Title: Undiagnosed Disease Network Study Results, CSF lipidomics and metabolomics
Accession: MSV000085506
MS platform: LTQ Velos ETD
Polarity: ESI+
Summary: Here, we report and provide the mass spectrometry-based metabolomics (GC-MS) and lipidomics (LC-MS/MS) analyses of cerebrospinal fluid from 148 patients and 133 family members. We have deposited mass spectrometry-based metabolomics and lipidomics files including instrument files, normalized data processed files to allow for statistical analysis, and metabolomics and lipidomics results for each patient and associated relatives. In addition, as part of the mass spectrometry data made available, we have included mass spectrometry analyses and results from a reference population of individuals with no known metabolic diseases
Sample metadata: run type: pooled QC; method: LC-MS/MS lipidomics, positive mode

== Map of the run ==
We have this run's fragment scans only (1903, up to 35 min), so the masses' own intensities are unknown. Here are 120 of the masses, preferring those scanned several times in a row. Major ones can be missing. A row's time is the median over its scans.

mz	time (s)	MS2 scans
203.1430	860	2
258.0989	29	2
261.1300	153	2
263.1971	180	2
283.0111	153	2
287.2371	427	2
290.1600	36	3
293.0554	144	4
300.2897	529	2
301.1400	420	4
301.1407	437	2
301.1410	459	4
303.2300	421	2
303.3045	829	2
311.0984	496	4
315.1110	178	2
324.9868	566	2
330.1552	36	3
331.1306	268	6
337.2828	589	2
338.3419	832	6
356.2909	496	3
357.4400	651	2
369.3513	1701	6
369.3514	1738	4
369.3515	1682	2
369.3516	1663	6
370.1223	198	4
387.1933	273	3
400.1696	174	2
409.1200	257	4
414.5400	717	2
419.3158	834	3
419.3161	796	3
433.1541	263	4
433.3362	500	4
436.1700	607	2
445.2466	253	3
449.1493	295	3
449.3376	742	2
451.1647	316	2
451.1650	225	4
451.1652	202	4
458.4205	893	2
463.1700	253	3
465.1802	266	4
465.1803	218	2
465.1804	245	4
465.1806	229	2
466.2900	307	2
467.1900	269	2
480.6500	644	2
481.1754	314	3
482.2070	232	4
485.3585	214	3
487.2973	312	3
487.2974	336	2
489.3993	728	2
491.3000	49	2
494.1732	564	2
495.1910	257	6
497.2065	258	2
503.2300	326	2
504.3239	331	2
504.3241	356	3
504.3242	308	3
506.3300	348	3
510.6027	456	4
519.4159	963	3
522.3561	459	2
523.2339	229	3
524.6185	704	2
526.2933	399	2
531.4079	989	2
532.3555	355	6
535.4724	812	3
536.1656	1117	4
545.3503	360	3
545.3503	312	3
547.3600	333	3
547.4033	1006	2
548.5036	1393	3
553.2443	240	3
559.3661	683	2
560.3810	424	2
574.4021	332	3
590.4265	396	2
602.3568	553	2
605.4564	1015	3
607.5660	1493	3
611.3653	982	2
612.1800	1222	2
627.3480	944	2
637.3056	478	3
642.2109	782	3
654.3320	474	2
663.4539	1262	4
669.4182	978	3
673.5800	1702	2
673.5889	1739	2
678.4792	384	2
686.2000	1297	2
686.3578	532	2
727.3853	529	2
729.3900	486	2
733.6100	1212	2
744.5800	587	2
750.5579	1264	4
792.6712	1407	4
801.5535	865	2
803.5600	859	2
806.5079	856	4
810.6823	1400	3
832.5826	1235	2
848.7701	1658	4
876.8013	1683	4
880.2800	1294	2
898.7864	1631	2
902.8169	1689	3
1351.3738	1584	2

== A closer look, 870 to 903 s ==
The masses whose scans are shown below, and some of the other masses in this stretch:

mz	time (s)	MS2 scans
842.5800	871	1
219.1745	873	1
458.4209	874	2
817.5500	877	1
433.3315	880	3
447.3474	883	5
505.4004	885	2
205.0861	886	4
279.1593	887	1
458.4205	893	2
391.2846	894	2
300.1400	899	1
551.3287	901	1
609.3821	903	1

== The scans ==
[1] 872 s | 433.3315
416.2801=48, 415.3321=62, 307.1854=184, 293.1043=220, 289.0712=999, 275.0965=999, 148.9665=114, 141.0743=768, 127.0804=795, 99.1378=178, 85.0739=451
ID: Best ion formula, uncertain: C27H45O4+. This scan alone may not settle the call. Much of the strong signal is not assigned to this ion.

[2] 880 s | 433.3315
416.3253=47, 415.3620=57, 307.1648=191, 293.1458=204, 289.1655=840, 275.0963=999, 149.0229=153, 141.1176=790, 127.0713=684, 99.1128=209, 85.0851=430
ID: Ion formula C27H45O4+; adduct and structure open. This scan alone may not settle the call. Much of the strong signal is not assigned to this ion.

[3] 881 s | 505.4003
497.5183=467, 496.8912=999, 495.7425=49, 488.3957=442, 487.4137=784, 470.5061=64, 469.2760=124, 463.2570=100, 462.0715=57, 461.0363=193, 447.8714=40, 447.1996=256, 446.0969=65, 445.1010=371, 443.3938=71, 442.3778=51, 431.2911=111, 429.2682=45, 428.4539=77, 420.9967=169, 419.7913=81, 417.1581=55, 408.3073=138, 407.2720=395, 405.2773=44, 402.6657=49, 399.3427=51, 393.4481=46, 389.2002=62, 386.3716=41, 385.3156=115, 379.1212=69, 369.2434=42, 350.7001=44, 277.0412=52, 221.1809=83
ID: Best ion formula, uncertain: C30H53N2O4+. This scan alone may not settle the call. Much of the strong signal is not assigned to this ion.

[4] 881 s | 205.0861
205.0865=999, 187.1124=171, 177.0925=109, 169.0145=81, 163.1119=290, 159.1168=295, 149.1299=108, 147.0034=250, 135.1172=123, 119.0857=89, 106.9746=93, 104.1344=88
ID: Best ion formula, uncertain: C12H13O3+. This scan alone may not settle the call.

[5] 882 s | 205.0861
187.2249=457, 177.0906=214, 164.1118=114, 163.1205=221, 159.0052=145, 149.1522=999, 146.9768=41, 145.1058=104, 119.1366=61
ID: Ion formula C12H13O3+; adduct and structure open. This scan alone may not settle the call. Much of the strong signal is not assigned to this ion.

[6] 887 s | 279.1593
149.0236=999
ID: Tentatively Diisobutyl phthalate, CC(C)COC(=O)c1ccccc1C(=O)OCC(C)C or a related isomer (C16H22O4, [M+H]+). (p = 0.52).
Annotated peaks: 149.0236 C8H5O3+

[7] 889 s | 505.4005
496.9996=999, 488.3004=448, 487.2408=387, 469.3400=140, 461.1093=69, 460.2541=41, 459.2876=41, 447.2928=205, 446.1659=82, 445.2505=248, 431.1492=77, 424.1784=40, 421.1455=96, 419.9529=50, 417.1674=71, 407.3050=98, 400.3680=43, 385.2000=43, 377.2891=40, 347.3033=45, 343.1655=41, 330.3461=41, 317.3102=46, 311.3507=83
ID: Best ion formula, uncertain: C30H53N2O4+. This scan alone may not settle the call. Much of the strong signal is not assigned to this ion.

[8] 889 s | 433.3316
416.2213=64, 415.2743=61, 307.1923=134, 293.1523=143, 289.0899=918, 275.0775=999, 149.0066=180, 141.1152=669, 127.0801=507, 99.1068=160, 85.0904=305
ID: Ion formula C27H45O4+; adduct and structure open. This scan alone may not settle the call. Much of the strong signal is not assigned to this ion.

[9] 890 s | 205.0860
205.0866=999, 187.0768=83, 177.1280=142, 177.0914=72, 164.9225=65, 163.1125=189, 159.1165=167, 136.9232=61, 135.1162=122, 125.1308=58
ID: Best ion formula, uncertain: C12H13O3+. This scan alone may not settle the call.

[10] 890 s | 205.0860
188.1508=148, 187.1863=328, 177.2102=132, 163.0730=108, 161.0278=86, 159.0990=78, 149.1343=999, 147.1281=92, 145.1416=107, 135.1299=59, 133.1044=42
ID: Best ion formula, uncertain: C12H13O3+. This scan alone may not settle the call. Much of the strong signal is not assigned to this ion.

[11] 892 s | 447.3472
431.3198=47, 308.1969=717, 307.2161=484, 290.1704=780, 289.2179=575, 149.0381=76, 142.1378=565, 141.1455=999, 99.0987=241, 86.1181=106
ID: Best ion formula, uncertain: C28H47O4+. Much of the strong signal is not assigned to this ion.

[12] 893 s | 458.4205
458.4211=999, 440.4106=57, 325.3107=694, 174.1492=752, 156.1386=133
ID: C27H56NO4+; most likely C27H55NO4 as [M+H]+. No structure assigned. (p = 0.94). Class: Fatty Acyls.
Candidates for C27H55NO4 [M+H]+, with the chance of each: 0.10 CCCCCCCCCCCCCCCCCC(=O)OC(C)CN(CC(C)O)CC(C)O (in silico); 0.90 none of these
Annotated peaks: 458.4211 precursor; 440.4106 C27H54NO3+; 325.3107 C21H41O2+; 174.1492 C9H20NO2+; 156.1386 C9H18NO+

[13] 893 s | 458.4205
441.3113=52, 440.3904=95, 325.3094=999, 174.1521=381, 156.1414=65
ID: Ion formula C27H56NO4+; adduct and structure open. This scan alone may not settle the call. (p = 0.90).
Annotated peaks: 325.3094 C21H41O2+

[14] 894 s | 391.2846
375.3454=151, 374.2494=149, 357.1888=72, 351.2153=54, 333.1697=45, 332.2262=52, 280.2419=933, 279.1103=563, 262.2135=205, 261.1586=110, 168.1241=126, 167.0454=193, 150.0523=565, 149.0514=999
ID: Best ion formula, uncertain: C24H39O4+. This scan alone may not settle the call. Much of the strong signal is not assigned to this ion.

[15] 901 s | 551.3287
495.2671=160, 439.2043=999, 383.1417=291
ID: [M+H]+ of C34H47O4P; best candidate, uncertain: bis(2,4-ditert-butylphenyl) phenyl phosphate, CC(C)(C)c1ccc(OP(=O)(Oc2ccccc2)Oc2ccc(C(C)(C)C)cc2C(C)(C)C)c(C(C)(C)C)c1. (p = 0.55). Class: Organic phosphoric acids and derivatives.
Candidates for C34H47O4P [M+H]+, with the chance of each: 0.55 bis(2,4-ditert-butylphenyl) phenyl phosphate, CC(C)(C)c1ccc(OP(=O)(Oc2ccccc2)Oc2ccc(C(C)(C)C)cc2C(C)(C)C)c(C(C)(C)C)c1; 0.45 none of these
Annotated peaks: 495.2671 C30H40O4P+; 439.2043 C26H32O4P+; 383.1417 C22H24O4P+

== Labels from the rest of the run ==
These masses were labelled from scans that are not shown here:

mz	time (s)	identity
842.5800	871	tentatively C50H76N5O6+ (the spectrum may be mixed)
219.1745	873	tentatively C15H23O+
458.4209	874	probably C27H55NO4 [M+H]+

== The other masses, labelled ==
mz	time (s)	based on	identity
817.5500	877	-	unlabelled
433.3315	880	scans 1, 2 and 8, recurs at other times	tentatively C27H45O4+ (the spectrum may be mixed) (perhaps background, or a peak's tail)
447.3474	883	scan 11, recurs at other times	tentatively C28H47O4+ (the spectrum may be mixed) (perhaps background, or a peak's tail)
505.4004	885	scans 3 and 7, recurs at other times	tentatively C30H53N2O4+ (the spectrum may be mixed) (perhaps background, or a peak's tail)
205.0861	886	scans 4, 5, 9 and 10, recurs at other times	tentatively C12H13O3+ (perhaps background, or a peak's tail)
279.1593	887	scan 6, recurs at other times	tentatively Diisobutyl phthalate or an isomer, C16H22O4 [M+H]+, usually a lab contaminant (perhaps background, or a peak's tail)
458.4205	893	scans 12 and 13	probably C27H55NO4 [M+H]+
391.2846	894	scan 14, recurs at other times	tentatively C24H39O4+ (the spectrum may be mixed) (perhaps background, or a peak's tail)
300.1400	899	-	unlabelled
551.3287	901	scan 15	tentatively bis(2,4-ditert-butylphenyl) phenyl phosphate, C34H47O4P [M+H]+, usually a lab contaminant
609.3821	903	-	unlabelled